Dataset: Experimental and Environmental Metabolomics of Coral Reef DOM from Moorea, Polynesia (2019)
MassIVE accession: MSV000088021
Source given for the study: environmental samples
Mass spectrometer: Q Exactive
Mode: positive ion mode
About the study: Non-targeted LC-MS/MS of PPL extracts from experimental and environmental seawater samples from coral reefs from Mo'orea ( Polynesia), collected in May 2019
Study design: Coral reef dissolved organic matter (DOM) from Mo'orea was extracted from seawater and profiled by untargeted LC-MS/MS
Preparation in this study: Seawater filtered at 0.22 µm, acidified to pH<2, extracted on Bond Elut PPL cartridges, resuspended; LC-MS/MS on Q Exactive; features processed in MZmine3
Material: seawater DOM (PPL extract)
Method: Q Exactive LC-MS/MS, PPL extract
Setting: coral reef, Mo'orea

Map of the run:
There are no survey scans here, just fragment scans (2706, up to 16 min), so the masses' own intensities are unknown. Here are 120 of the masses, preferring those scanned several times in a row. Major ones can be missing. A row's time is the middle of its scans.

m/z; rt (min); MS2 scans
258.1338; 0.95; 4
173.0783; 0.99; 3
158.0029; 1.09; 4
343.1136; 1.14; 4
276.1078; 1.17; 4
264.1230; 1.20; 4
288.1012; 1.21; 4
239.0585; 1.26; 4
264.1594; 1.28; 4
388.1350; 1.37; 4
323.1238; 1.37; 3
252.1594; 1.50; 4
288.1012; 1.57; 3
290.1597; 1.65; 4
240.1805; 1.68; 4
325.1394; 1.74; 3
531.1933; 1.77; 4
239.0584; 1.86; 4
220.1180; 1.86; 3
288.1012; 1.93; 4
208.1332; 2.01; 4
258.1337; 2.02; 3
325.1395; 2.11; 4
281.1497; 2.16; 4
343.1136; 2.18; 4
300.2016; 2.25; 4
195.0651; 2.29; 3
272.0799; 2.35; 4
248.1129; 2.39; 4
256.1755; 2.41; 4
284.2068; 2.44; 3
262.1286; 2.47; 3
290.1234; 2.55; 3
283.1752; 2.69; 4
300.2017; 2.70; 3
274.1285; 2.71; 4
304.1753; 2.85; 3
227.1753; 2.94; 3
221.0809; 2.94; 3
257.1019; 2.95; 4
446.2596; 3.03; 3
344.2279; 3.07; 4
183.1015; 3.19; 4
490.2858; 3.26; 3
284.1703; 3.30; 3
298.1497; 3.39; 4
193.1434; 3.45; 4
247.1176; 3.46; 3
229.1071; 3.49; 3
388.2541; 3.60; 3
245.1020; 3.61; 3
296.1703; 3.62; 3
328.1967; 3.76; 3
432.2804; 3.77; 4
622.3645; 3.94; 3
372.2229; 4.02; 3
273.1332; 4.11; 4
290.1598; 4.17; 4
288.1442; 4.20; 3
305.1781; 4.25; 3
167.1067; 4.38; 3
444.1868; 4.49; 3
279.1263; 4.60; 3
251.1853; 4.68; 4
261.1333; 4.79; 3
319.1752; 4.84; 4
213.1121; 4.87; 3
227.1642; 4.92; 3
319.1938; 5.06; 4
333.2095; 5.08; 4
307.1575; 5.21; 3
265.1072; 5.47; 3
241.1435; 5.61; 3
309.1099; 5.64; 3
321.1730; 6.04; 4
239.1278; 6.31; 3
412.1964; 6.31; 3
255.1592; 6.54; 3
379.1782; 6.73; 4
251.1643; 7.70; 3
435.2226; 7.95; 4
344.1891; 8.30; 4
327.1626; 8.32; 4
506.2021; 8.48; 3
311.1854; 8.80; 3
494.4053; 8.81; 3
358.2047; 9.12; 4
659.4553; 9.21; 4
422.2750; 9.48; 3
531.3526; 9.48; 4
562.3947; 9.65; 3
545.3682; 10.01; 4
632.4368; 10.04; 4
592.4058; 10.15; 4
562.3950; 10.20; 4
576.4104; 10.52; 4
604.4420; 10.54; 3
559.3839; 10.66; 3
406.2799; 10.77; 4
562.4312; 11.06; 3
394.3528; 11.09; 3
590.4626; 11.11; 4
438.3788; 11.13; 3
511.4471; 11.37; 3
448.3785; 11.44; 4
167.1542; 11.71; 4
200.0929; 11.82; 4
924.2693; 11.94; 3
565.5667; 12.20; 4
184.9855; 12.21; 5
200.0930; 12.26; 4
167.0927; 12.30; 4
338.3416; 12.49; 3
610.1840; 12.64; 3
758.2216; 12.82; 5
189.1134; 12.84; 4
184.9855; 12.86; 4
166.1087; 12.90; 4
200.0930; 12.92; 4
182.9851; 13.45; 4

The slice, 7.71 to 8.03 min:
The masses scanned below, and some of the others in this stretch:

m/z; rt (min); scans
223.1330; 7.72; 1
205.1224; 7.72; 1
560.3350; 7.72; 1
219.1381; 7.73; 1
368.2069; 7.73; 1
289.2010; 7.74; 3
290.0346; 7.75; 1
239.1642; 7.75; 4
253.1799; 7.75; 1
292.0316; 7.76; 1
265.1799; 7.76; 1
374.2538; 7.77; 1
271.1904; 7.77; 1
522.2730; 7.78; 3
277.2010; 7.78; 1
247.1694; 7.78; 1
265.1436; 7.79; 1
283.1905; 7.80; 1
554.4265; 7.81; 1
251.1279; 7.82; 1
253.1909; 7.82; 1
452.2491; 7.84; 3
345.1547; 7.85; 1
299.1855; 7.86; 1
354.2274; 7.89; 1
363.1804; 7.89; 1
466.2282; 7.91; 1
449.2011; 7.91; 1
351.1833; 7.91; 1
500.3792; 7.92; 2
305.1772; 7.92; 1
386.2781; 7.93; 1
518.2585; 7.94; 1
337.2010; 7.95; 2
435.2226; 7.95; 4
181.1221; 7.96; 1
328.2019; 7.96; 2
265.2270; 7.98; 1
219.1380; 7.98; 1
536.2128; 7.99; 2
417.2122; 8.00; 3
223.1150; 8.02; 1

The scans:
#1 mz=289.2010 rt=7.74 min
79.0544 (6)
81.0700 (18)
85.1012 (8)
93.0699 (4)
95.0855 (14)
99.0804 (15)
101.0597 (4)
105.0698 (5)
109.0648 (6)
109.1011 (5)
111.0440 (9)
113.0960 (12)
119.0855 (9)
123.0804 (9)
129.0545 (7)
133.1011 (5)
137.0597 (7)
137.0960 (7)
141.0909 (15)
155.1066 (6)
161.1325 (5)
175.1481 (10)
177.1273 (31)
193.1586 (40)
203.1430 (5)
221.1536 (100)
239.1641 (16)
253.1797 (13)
Ion C15H29O5+, likely [M+H]+ of C15H28O5; structure open. Estimated probability 1.00.
Annotated peaks:
  m/z 79.0544 C6H7+
  m/z 81.0700 C6H9+
  m/z 85.1012 C6H13+
  m/z 93.0699 C7H9+
  m/z 95.0855 C7H11+ loss of C8H18O5
  m/z 99.0804 C6H11O+ loss of C9H18O4
  m/z 101.0597 C5H9O2+ loss of C10H20O3
  m/z 105.0698 C8H9+
  m/z 109.0648 C7H9O+
  m/z 109.1011 C8H13+ loss of C7H16O5
  m/z 111.0440 C6H7O2+
  m/z 113.0960 C7H13O+ loss of C8H16O4
  m/z 119.0855 C9H11+
  m/z 123.0804 C8H11O+
  m/z 129.0545 C6H9O3+ loss of C9H20O2
  m/z 133.1011 C10H13+
  m/z 137.0597 C8H9O2+
  m/z 137.0960 C9H13O+
  m/z 141.0909 C8H13O2+ loss of C7H16O3
  m/z 155.1066 C9H15O2+ loss of C6H14O3
  m/z 161.1325 C12H17+
  m/z 175.1481 C13H19+
  m/z 177.1273 C12H17O+
  m/z 193.1586 C13H21O+
  m/z 203.1430 C14H19O+
  m/z 221.1536 C14H21O2+
  m/z 239.1641 C14H23O3+
  m/z 253.1797 C15H25O3+ loss of 2 H2O

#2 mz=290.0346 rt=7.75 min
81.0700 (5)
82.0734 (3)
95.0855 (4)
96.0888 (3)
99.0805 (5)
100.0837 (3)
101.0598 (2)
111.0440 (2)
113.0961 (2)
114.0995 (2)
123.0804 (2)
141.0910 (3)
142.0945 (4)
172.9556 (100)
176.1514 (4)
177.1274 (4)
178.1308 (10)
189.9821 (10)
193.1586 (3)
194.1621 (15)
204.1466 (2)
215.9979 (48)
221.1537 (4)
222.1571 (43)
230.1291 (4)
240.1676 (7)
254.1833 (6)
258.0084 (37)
Ion C12H14Cl2NO3+, likely [M+H]+ of C12H13Cl2NO3; structure open. Estimated probability 0.95.
Candidates for C12H13Cl2NO3 [M+H]+, with the chance of each:
  methyl 3-[(2,4-dichlorobenzoyl)amino]butanoate, COC(=O)CC(C)NC(=O)c1ccc(Cl)cc1Cl, p=10%
  methyl 3-[(2,6-dichlorobenzoyl)amino]butanoate, COC(=O)CC(C)NC(=O)c1c(Cl)cccc1Cl, p=9%
  not listed, p=81%
Annotated peaks:
  m/z 81.0700 C6H9+
  m/z 99.0805 C6H11O+ loss of C6H3Cl2NO2
  m/z 172.9556 C7H3Cl2O+ loss of C5H11NO2
  m/z 189.9821 C7H6Cl2NO+ loss of C5H8O2
  m/z 215.9979 C9H8Cl2NO+ loss of C3H6O2
  m/z 258.0084 C11H10Cl2NO2+ loss of CH4O

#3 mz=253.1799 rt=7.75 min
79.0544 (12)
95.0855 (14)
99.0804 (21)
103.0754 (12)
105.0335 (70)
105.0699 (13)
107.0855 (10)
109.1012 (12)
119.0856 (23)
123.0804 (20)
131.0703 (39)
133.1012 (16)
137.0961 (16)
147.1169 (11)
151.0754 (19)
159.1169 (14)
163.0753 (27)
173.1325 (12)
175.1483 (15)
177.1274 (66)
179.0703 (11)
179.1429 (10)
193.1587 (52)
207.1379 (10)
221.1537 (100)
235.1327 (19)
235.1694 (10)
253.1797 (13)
Ion C15H25O3+, likely [M+H]+ of C15H24O3; structure open. Estimated probability 0.73.
Annotated peaks:
  m/z 79.0544 C6H7+ loss of C9H18O3
  m/z 95.0855 C7H11+ loss of C8H14O3
  m/z 99.0804 C6H11O+ loss of C9H14O2
  m/z 103.0754 C5H11O2+ loss of C10H14O
  m/z 105.0335 C7H5O+
  m/z 105.0699 C8H9+ loss of C7H16O3
  m/z 107.0855 C8H11+ loss of C7H14O3
  m/z 109.1012 C8H13+ loss of C7H12O3
  m/z 119.0856 C9H11+ loss of C6H14O3
  m/z 123.0804 C8H11O+ loss of C7H14O2
  m/z 131.0703 C6H11O3+ loss of C9H14
  m/z 133.1012 C10H13+ loss of C5H12O3
  m/z 137.0961 C9H13O+ loss of C6H12O2
  m/z 147.1169 C11H15+ loss of C4H10O3
  m/z 151.0754 C9H11O2+ loss of C6H14O
  m/z 159.1169 C12H15+
  m/z 173.1325 C13H17+
  m/z 175.1483 C13H19+ loss of C2H6O3
  m/z 177.1274 C12H17O+ loss of C3H8O2
  m/z 179.1429 C12H19O+ loss of C3H6O2
  m/z 193.1587 C13H21O+ loss of C2H4O2
  m/z 207.1379 C13H19O2+ loss of C2H6O
  m/z 221.1537 C14H21O2+ loss of CH4O
  m/z 235.1694 C15H23O2+ loss of H2O
  m/z 253.1797 C15H25O3+ (precursor)

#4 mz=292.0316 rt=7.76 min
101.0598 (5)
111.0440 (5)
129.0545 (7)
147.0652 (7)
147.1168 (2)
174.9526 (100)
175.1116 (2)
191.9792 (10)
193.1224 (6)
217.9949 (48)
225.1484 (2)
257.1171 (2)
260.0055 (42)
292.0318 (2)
Ion formula probably C12H14Cl2NO3+. The selected precursor is its M+2 isotope peak.

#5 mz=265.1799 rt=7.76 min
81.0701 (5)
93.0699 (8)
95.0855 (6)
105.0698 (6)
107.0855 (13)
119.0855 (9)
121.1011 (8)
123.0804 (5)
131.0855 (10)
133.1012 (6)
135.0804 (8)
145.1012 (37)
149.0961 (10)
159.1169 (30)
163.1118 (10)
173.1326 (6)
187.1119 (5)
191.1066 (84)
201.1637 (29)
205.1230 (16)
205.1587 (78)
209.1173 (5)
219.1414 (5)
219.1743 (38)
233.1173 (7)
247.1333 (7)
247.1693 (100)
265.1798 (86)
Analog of parthenolide (C=C1C(=O)OC2C1CCC(C)=CCCC1(C)OC21); mass difference +16.0313, +CH4. Likely C16H24O3, observed as [M+H]+. The link is tentative.
Annotated peaks:
  m/z 81.0701 C6H9+ loss of C10H16O3
  m/z 93.0699 C7H9+ loss of C9H16O3
  m/z 95.0855 C7H11+ loss of C9H14O3
  m/z 105.0698 C8H9+ loss of C8H16O3
  m/z 107.0855 C8H11+ loss of C8H14O3
  m/z 119.0855 C9H11+ loss of C7H14O3
  m/z 123.0804 C8H11O+ loss of C8H14O2
  m/z 131.0855 C10H11+ loss of C6H14O3
  m/z 133.1012 C10H13+ loss of C6H12O3
  m/z 145.1012 C11H13+ loss of C5H12O3
  m/z 149.0961 C10H13O+ loss of C6H12O2
  m/z 159.1169 C12H15+ loss of C4H10O3
  m/z 163.1118 C11H15O+ loss of C5H10O2
  m/z 173.1326 C13H17+ loss of C3H8O3
  m/z 187.1119 C13H15O+
  m/z 191.1066 C12H15O2+ loss of C4H10O
  m/z 201.1637 C15H21+ loss of CH2O2 + H2O
  m/z 205.1230 C13H17O2+ loss of C3H8O
  m/z 205.1587 C14H21O+ loss of C2H4O2
  m/z 219.1743 C15H23O+ loss of CH2O2
  m/z 247.1693 C16H23O2+ loss of H2O
  m/z 265.1798 C16H25O3+ (precursor)

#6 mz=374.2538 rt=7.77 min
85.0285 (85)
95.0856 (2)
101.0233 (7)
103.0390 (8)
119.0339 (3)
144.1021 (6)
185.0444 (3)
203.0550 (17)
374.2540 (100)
Lipid: CAR 12:1;O2 (C19H35NO6, [M+H]+). Only the carbons, unsaturation and extra oxygens of the chain are known.
Annotated peaks:
  m/z 85.0285 C4H5O2+
  m/z 101.0233 C4H5O3+
  m/z 103.0390 C4H7O3+
  m/z 144.1021 C7H14NO2+
  m/z 203.0550 C8H11O6+ loss of C11H25N
  m/z 374.2540 C19H36NO6+ (precursor)

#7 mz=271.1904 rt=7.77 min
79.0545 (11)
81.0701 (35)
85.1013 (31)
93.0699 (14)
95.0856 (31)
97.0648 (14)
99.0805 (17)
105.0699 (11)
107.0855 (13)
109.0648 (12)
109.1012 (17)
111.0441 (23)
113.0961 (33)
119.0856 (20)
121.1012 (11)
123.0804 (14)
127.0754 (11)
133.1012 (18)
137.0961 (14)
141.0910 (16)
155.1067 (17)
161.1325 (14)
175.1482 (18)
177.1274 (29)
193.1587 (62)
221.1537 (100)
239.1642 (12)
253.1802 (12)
Ion C15H27O4+, likely [M+H]+ of C15H26O4; structure open. Estimated probability 0.85.
Annotated peaks:
  m/z 79.0545 C6H7+ loss of C9H20O4
  m/z 81.0701 C6H9+ loss of C9H18O4
  m/z 85.1013 C6H13+ loss of C9H14O4
  m/z 93.0699 C7H9+ loss of C8H18O4
  m/z 95.0856 C7H11+ loss of C8H16O4
  m/z 97.0648 C6H9O+ loss of C9H18O3
  m/z 99.0805 C6H11O+ loss of C9H16O3
  m/z 105.0699 C8H9+
  m/z 107.0855 C8H11+ loss of C7H16O4
  m/z 109.0648 C7H9O+ loss of C8H18O3
  m/z 109.1012 C8H13+ loss of C7H14O4
  m/z 111.0441 C6H7O2+ loss of C9H20O2
  m/z 113.0961 C7H13O+ loss of C8H14O3
  m/z 119.0856 C9H11+
  m/z 123.0804 C8H11O+ loss of C7H16O3
  m/z 127.0754 C7H11O2+ loss of C8H16O2
  m/z 133.1012 C10H13+
  m/z 137.0961 C9H13O+ loss of C6H14O3
  m/z 141.0910 C8H13O2+ loss of C7H14O2
  m/z 155.1067 C9H15O2+ loss of C6H12O2
  m/z 161.1325 C12H17+
  m/z 175.1482 C13H19+
  m/z 177.1274 C12H17O+
  m/z 193.1587 C13H21O+ loss of C2H6O3
  m/z 221.1537 C14H21O2+
  m/z 239.1642 C14H23O3+ loss of CH4O
  m/z 253.1802 C15H25O3+ loss of H2O

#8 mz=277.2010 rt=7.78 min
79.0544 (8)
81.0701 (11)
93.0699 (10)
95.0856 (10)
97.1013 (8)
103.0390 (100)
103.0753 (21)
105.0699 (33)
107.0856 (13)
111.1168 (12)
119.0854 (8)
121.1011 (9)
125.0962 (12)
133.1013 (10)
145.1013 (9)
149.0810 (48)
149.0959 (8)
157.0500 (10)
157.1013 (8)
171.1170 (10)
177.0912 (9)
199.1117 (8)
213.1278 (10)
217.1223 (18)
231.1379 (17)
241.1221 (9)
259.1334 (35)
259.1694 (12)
Ion formula probably C14H29O5+. Estimated probability 0.54.
Annotated peaks:
  m/z 79.0544 C6H7+
  m/z 81.0701 C6H9+
  m/z 93.0699 C7H9+
  m/z 95.0856 C7H11+
  m/z 97.1013 C7H13+ loss of C7H16O5
  m/z 103.0390 C4H7O3+ loss of C10H22O2
  m/z 103.0753 C5H11O2+ loss of C9H18O3
  m/z 105.0699 C8H9+
  m/z 107.0856 C8H11+
  m/z 111.1168 C8H15+ loss of C6H14O5
  m/z 119.0854 C9H11+
  m/z 125.0962 C8H13O+
  m/z 133.1013 C10H13+
  m/z 145.1013 C11H13+
  m/z 149.0810 C6H13O4+ loss of C8H16O
  m/z 149.0959 C10H13O+

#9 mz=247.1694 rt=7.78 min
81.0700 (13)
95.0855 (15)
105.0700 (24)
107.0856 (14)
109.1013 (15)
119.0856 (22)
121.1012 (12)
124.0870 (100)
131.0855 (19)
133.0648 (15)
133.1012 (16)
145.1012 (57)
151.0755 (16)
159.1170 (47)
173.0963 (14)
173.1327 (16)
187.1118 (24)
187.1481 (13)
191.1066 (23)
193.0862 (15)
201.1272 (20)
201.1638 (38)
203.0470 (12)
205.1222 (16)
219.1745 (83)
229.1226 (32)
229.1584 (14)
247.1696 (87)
Appears at about the same time as scan 5, and together they fit one molecule, C16H24O3, as [M+H]+ there and [M+H-H2O]+ here. That would make the ion C16H23O2+.
Annotated peaks:
  m/z 81.0700 C6H9+ loss of C10H14O2
  m/z 95.0855 C7H11+ loss of C9H12O2
  m/z 105.0700 C8H9+ loss of C8H14O2
  m/z 107.0856 C8H11+ loss of C8H12O2
  m/z 109.1013 C8H13+ loss of C8H10O2
  m/z 119.0856 C9H11+ loss of C7H12O2
  m/z 131.0855 C10H11+ loss of C6H12O2
  m/z 133.0648 C9H9O+ loss of C7H14O
  m/z 133.1012 C10H13+ loss of C6H10O2
  m/z 145.1012 C11H13+ loss of C5H10O2
  m/z 151.0755 C9H11O2+ loss of C7H12
  m/z 159.1170 C12H15+ loss of C4H8O2
  m/z 173.0963 C12H13O+ loss of C4H10O
  m/z 173.1327 C13H17+ loss of C3H6O2
  m/z 187.1118 C13H15O+ loss of C3H8O
  m/z 187.1481 C14H19+ loss of C2H4O2
  m/z 191.1066 C12H15O2+ loss of C4H8
  m/z 201.1272 C14H17O+ loss of C2H6O
  m/z 201.1638 C15H21+ loss of CH2O2
  m/z 205.1222 C13H17O2+ loss of C3H6
  m/z 219.1745 C15H23O+ loss of CO
  m/z 229.1584 C16H21O+ loss of H2O
  m/z 247.1696 C16H23O2+ (precursor)

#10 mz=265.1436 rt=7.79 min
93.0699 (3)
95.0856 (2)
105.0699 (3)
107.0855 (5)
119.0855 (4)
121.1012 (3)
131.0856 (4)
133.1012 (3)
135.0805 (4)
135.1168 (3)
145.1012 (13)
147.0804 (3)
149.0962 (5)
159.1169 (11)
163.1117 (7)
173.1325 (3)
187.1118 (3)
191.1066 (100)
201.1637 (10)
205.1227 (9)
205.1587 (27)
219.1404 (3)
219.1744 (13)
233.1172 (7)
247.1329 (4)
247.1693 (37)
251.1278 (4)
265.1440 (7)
Ion C15H21O4+, likely [M+H]+ of C15H20O4; structure open. Estimated probability 0.72.
Annotated peaks:
  m/z 107.0855 C8H11+ loss of C7H10O4
  m/z 145.1012 C11H13+ loss of C4H8O4
  m/z 149.0962 C10H13O+ loss of C5H8O3
  m/z 159.1169 C12H15+ loss of C3H6O4
  m/z 163.1117 C11H15O+ loss of C4H6O3
  m/z 191.1066 C12H15O2+ loss of C3H6O2
  m/z 205.1227 C13H17O2+ loss of C2H4O2
  m/z 233.1172 C14H17O3+ loss of CH4O
  m/z 251.1278 C14H19O4+ loss of CH2
  m/z 265.1440 C15H21O4+ (precursor)

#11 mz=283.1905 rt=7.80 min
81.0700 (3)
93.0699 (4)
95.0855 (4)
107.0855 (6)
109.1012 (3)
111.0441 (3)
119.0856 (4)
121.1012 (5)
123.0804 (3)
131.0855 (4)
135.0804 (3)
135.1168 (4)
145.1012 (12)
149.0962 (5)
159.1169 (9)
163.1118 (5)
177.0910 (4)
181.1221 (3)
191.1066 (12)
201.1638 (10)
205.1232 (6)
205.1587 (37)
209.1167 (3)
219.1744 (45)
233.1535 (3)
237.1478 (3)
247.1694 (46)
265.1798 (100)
Ion C16H27O4+, likely [M+H]+ of C16H26O4; structure open. Estimated probability 0.98.
Annotated peaks:
  m/z 93.0699 C7H9+ loss of C9H18O4
  m/z 107.0855 C8H11+ loss of C8H16O4
  m/z 145.1012 C11H13+
  m/z 149.0962 C10H13O+ loss of C6H14O3
  m/z 163.1118 C11H15O+ loss of C5H12O3
  m/z 201.1638 C15H21+
  m/z 205.1232 C13H17O2+
  m/z 205.1587 C14H21O+ loss of C2H6O3
  m/z 219.1744 C15H23O+ loss of CH2O2 + H2O
  m/z 247.1694 C16H23O2+ loss of 2 H2O
  m/z 265.1798 C16H25O3+ loss of H2O

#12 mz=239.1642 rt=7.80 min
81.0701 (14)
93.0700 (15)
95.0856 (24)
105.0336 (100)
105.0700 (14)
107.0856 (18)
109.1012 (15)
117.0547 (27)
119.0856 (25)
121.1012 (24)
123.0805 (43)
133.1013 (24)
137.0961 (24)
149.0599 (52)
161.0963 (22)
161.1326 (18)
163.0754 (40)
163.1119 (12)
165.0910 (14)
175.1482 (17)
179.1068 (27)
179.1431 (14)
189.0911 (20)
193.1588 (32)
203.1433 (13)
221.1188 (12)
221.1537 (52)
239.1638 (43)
Ion formula C14H23O3+; adduct and structure open. Estimated probability 0.97.
Annotated peaks:
  m/z 81.0701 C6H9+ loss of C8H14O3
  m/z 93.0700 C7H9+ loss of C7H14O3
  m/z 95.0856 C7H11+ loss of C7H12O3
  m/z 105.0336 C7H5O+
  m/z 105.0700 C8H9+ loss of C6H14O3
  m/z 107.0856 C8H11+ loss of C6H12O3
  m/z 109.1012 C8H13+ loss of C6H10O3
  m/z 117.0547 C5H9O3+ loss of C9H14
  m/z 119.0856 C9H11+ loss of C5H12O3
  m/z 123.0805 C8H11O+ loss of C6H12O2
  m/z 133.1013 C10H13+ loss of C4H10O3
  m/z 137.0961 C9H13O+ loss of C5H10O2
  m/z 161.0963 C11H13O+
  m/z 161.1326 C12H17+ loss of C2H6O3
  m/z 163.1119 C11H15O+ loss of C3H8O2
  m/z 165.0910 C10H13O2+ loss of C4H10O
  m/z 175.1482 C13H19+ loss of CH2O2 + H2O
  m/z 179.1068 C11H15O2+ loss of C3H8O
  m/z 179.1431 C12H19O+ loss of C2H4O2
  m/z 193.1588 C13H21O+ loss of CH2O2
  m/z 203.1433 C14H19O+ loss of 2 H2O
  m/z 221.1537 C14H21O2+ loss of H2O
  m/z 239.1638 C14H23O3+ (precursor)

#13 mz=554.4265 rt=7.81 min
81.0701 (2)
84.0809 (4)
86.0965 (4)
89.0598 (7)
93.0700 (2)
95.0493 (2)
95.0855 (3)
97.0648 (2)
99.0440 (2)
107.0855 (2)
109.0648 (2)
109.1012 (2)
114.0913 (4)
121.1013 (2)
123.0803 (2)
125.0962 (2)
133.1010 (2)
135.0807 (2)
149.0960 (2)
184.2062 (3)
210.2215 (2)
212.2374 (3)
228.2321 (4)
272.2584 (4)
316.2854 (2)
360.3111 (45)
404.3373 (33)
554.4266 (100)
Ion C28H60NO9+, likely [M+H]+ of C28H59NO9; structure open. Estimated probability 0.77.
Candidates for C28H59NO9 [M+H]+, with the chance of each:
  CCCCCCCCCCN(CCOCCOCCOCCO)CCOCCOCCOCCOCCO (in silico), p=21%
  not listed, p=79%
Annotated peaks:
  m/z 81.0701 C6H9+
  m/z 84.0809 C5H10N+
  m/z 86.0965 C5H12N+
  m/z 89.0598 C4H9O2+
  m/z 95.0493 C6H7O+
  m/z 95.0855 C7H11+
  m/z 97.0648 C6H9O+
  m/z 99.0440 C5H7O2+
  m/z 107.0855 C8H11+
  m/z 109.0648 C7H9O+
  m/z 109.1012 C8H13+
  m/z 114.0913 C6H12NO+
  m/z 123.0803 C8H11O+
  m/z 125.0962 C8H13O+
  m/z 133.1010 C10H13+
  m/z 135.0807 C9H11O+
  m/z 149.0960 C10H13O+
  m/z 184.2062 C12H26N+
  m/z 210.2215 C14H28N+
  m/z 212.2374 C14H30N+
  m/z 228.2321 C14H30NO+
  m/z 272.2584 C16H34NO2+
  m/z 316.2854 C18H38NO3+
  m/z 360.3111 C20H42NO4+ loss of C8H18O5
  m/z 404.3373 C22H46NO5+ loss of C6H14O4
  m/z 554.4266 C28H60NO9+ (precursor)

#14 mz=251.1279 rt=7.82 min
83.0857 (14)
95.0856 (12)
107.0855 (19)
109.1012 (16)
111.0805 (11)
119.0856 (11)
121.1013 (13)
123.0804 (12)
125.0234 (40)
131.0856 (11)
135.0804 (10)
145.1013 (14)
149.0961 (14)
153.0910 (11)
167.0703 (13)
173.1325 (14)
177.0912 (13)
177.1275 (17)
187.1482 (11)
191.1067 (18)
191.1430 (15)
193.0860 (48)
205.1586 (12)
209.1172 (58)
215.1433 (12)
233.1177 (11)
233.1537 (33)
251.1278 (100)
Ion formula C14H19O4+; adduct and structure open. Estimated probability 1.00.
Annotated peaks:
  m/z 83.0857 C6H11+ loss of C8H8O4
  m/z 95.0856 C7H11+ loss of C7H8O4
  m/z 107.0855 C8H11+ loss of C6H8O4
  m/z 109.1012 C8H13+ loss of C6H6O4
  m/z 111.0805 C7H11O+ loss of C7H8O3
  m/z 119.0856 C9H11+ loss of C5H8O4
  m/z 123.0804 C8H11O+ loss of C6H8O3
  m/z 125.0234 C6H5O3+ loss of C8H14O
  m/z 131.0856 C10H11+ loss of C4H8O4
  m/z 135.0804 C9H11O+ loss of C5H8O3
  m/z 145.1013 C11H13+ loss of C3H6O4
  m/z 149.0961 C10H13O+ loss of C4H6O3
  m/z 153.0910 C9H13O2+ loss of C5H6O2
  m/z 167.0703 C9H11O3+ loss of C5H8O
  m/z 173.1325 C13H17+ loss of CH2O4
  m/z 177.0912 C11H13O2+ loss of C3H6O2
  m/z 177.1275 C12H17O+ loss of C2H2O3
  m/z 191.1067 C12H15O2+ loss of C2H4O2
  m/z 193.0860 C11H13O3+ loss of C3H6O
  m/z 209.1172 C12H17O3+ loss of C2H2O
  m/z 233.1177 C14H17O3+ loss of H2O
  m/z 251.1278 C14H19O4+ (precursor)

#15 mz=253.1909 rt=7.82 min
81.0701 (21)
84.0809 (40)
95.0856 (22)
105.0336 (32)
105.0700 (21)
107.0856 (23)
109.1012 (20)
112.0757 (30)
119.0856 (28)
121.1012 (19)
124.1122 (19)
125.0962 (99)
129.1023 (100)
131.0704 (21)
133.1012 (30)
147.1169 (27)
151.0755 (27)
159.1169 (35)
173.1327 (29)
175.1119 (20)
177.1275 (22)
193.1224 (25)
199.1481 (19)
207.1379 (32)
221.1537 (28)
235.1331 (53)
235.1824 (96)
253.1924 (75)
Ion formula probably C14H25N2O2+. Estimated probability 0.56.
Annotated peaks:
  m/z 81.0701 C6H9+ loss of C8H16N2O2
  m/z 84.0809 C5H10N+ loss of C9H15NO2
  m/z 95.0856 C7H11+ loss of C7H14N2O2
  m/z 105.0336 C7H5O+
  m/z 105.0700 C8H9+ loss of C6H16N2O2
  m/z 107.0856 C8H11+ loss of C6H14N2O2
  m/z 109.1012 C8H13+ loss of C6H12N2O2
  m/z 112.0757 C6H10NO+ loss of C8H15NO
  m/z 119.0856 C9H11+ loss of C5H14N2O2
  m/z 124.1122 C8H14N+ loss of C6H11NO2
  m/z 125.0962 C8H13O+ loss of C6H12N2O
  m/z 129.1023 C6H13N2O+ loss of C8H12O
  m/z 133.1012 C10H13+ loss of C4H12N2O2
  m/z 147.1169 C11H15+ loss of C3H10N2O2
  m/z 151.0755 C9H11O2+ loss of C5H14N2
  m/z 159.1169 C12H15+
  m/z 173.1327 C13H17+
  m/z 175.1119 C12H15O+
  m/z 177.1275 C12H17O+ loss of C2H8N2O
  m/z 193.1224 C12H17O2+ loss of C2H8N2
  m/z 207.1379 C13H19O2+ loss of CH6N2
  m/z 253.1924 C14H25N2O2+ (precursor)

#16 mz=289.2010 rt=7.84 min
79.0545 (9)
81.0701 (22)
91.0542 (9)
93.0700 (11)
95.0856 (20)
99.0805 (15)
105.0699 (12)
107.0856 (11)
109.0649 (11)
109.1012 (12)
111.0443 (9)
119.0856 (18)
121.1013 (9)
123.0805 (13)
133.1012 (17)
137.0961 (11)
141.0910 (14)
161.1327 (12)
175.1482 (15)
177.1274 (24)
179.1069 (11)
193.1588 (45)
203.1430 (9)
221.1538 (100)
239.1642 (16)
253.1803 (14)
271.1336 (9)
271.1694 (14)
Ion C15H29O5+, likely [M+H]+ of C15H28O5; structure open. Estimated probability 0.96.
Annotated peaks:
  m/z 79.0545 C6H7+
  m/z 81.0701 C6H9+
  m/z 91.0542 C7H7+
  m/z 93.0700 C7H9+
  m/z 95.0856 C7H11+ loss of C8H18O5
  m/z 99.0805 C6H11O+ loss of C9H18O4
  m/z 105.0699 C8H9+
  m/z 107.0856 C8H11+
  m/z 109.0649 C7H9O+
  m/z 109.1012 C8H13+ loss of C7H16O5
  m/z 111.0443 C6H7O2+
  m/z 119.0856 C9H11+
  m/z 123.0805 C8H11O+
  m/z 133.1012 C10H13+
  m/z 137.0961 C9H13O+
  m/z 141.0910 C8H13O2+ loss of C7H16O3
  m/z 161.1327 C12H17+
  m/z 175.1482 C13H19+
  m/z 177.1274 C12H17O+
  m/z 193.1588 C13H21O+
  m/z 203.1430 C14H19O+
  m/z 221.1538 C14H21O2+
  m/z 239.1642 C14H23O3+
  m/z 253.1803 C15H25O3+ loss of 2 H2O

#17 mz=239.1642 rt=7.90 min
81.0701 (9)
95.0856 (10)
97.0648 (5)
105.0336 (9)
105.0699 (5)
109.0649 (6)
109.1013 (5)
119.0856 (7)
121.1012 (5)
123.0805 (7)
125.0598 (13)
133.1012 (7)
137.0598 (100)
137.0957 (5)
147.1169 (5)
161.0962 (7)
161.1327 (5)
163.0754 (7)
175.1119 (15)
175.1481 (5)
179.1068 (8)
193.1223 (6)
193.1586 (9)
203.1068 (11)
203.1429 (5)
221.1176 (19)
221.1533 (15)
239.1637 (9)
Ion formula C14H23O3+; adduct and structure open. Estimated probability 1.00.
Annotated peaks:
  m/z 81.0701 C6H9+ loss of C8H14O3
  m/z 95.0856 C7H11+ loss of C7H12O3
  m/z 97.0648 C6H9O+ loss of C8H14O2
  m/z 105.0336 C7H5O+
  m/z 105.0699 C8H9+ loss of C6H14O3
  m/z 109.0649 C7H9O+ loss of C7H14O2
  m/z 109.1013 C8H13+ loss of C6H10O3
  m/z 119.0856 C9H11+ loss of C5H12O3
  m/z 123.0805 C8H11O+ loss of C6H12O2
  m/z 125.0598 C7H9O2+ loss of C7H14O
  m/z 133.1012 C10H13+ loss of C4H10O3
  m/z 137.0598 C8H9O2+ loss of C6H14O
  m/z 137.0957 C9H13O+ loss of C5H10O2
  m/z 147.1169 C11H15+ loss of C3H8O3
  m/z 161.0962 C11H13O+
  m/z 161.1327 C12H17+ loss of C2H6O3
  m/z 175.1119 C12H15O+
  m/z 175.1481 C13H19+ loss of CH2O2 + H2O
  m/z 179.1068 C11H15O2+ loss of C3H8O
  m/z 193.1223 C12H17O2+ loss of C2H6O
  m/z 193.1586 C13H21O+ loss of CH2O2
  m/z 203.1429 C14H19O+ loss of 2 H2O
  m/z 221.1533 C14H21O2+ loss of H2O
  m/z 239.1637 C14H23O3+ (precursor)

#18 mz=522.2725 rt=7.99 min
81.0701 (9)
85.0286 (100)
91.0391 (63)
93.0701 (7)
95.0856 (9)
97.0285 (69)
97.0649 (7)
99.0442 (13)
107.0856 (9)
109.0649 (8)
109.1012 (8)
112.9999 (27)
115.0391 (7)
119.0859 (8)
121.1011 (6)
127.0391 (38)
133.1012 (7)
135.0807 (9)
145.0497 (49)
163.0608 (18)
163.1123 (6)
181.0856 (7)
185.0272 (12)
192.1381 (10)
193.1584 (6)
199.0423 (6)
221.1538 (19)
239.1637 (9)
Ion C24H44NO9S+, likely [M+NH4]+ of C24H40O9S; structure open. Estimated probability 0.86.
Annotated peaks:
  m/z 81.0701 C6H9+
  m/z 85.0286 C4H5O2+
  m/z 91.0391 C3H7O3+
  m/z 93.0701 C7H9+
  m/z 95.0856 C7H11+
  m/z 97.0285 C5H5O2+
  m/z 97.0649 C6H9O+
  m/z 99.0442 C5H7O2+
  m/z 107.0856 C8H11+
  m/z 109.0649 C7H9O+
  m/z 109.1012 C8H13+
  m/z 115.0391 C5H7O3+
  m/z 119.0859 C9H11+
  m/z 127.0391 C6H7O3+
  m/z 133.1012 C10H13+
  m/z 135.0807 C9H11O+
  m/z 145.0497 C6H9O4+
  m/z 163.0608 C6H11O5+
  m/z 163.1123 C11H15O+
  m/z 181.0856 C10H13O3+
  m/z 185.0272 C8H9O3S+
  m/z 192.1381 C12H18NO+
  m/z 193.1584 C13H21O+
  m/z 199.0423 C9H11O3S+
  m/z 221.1538 C14H21O2+
  m/z 239.1637 C14H23O3+

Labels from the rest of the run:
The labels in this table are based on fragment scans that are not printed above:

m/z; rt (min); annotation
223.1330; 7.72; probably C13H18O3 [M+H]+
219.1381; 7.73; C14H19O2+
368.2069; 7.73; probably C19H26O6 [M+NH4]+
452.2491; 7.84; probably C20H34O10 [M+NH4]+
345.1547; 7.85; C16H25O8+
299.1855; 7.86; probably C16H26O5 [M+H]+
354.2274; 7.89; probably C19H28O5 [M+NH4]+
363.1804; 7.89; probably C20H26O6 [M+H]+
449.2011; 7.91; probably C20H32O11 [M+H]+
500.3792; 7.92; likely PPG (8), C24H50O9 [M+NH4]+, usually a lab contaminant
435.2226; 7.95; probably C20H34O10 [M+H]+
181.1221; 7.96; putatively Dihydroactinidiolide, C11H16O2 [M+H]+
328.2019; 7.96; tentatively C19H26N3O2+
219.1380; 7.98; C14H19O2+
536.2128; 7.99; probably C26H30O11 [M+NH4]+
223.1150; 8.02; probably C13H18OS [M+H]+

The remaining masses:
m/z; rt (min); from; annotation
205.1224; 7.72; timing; probably [M+H-H2O]+ of the molecule that gives 223.1330 (C13H18O3)
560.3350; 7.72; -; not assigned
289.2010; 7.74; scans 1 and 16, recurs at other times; probably C15H28O5 [M+H]+ (perhaps background, or a peak's tail)
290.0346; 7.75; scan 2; probably C12H13Cl2NO3 [M+H]+
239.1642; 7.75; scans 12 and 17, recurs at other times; C14H23O3+ (perhaps background, or a peak's tail)
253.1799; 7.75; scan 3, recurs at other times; probably C15H24O3 [M+H]+ (perhaps background, or a peak's tail)
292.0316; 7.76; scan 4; perhaps an isotope peak of C12H14Cl2NO3+
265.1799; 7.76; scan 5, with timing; probably [M+H-H2O]+ of the molecule that gives 283.1905 (C16H26O4)
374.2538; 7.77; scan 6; CAR 12:1;O2, C19H35NO6 [M+H]+
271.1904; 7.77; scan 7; probably C15H26O4 [M+H]+
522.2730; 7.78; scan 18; probably C24H40O9S [M+NH4]+
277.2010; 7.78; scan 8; tentatively C14H29O5+
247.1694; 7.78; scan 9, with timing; probably [M+H-2H2O]+ of the molecule that gives 283.1905 (C16H26O4)
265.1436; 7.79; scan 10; probably C15H20O4 [M+H]+
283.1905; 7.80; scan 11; probably C16H26O4 [M+H]+
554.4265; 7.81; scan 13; probably C28H59NO9 [M+H]+
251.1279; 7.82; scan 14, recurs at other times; C14H19O4+ (perhaps background, or a peak's tail)
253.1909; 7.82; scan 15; tentatively C14H25N2O2+
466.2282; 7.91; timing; probably [M+NH4]+ of the molecule that gives 449.2011 (C20H32O11)
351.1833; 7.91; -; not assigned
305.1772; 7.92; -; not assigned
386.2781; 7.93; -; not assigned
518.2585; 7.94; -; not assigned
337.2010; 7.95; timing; probably [M+H]+ of the molecule that gives 354.2274 (C19H28O5)
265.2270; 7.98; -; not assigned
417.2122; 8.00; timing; probably [M+H-H2O]+ of the molecule that gives 435.2226 (C20H34O10)

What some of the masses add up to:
- At 7.72 min, 2 masses probably come from one molecule, C13H18O3: 223.1330 [M+H]+ and 205.1224 [M+H-H2O]+.
- At 7.80 min, 3 masses probably come from one molecule, C16H26O4: 283.1905 [M+H]+, 265.1799 [M+H-H2O]+ and 247.1694 [M+H-2H2O]+.
- At 7.89 min, 2 masses probably come from one molecule, C19H28O5: 354.2274 [M+NH4]+ and 337.2010 [M+H]+.
- At 7.91 min, 2 masses probably come from one molecule, C20H32O11: 449.2011 [M+H]+ and 466.2282 [M+NH4]+.
- At 7.95 min, 2 masses probably come from one molecule, C20H34O10: 435.2226 [M+H]+ and 417.2122 [M+H-H2O]+.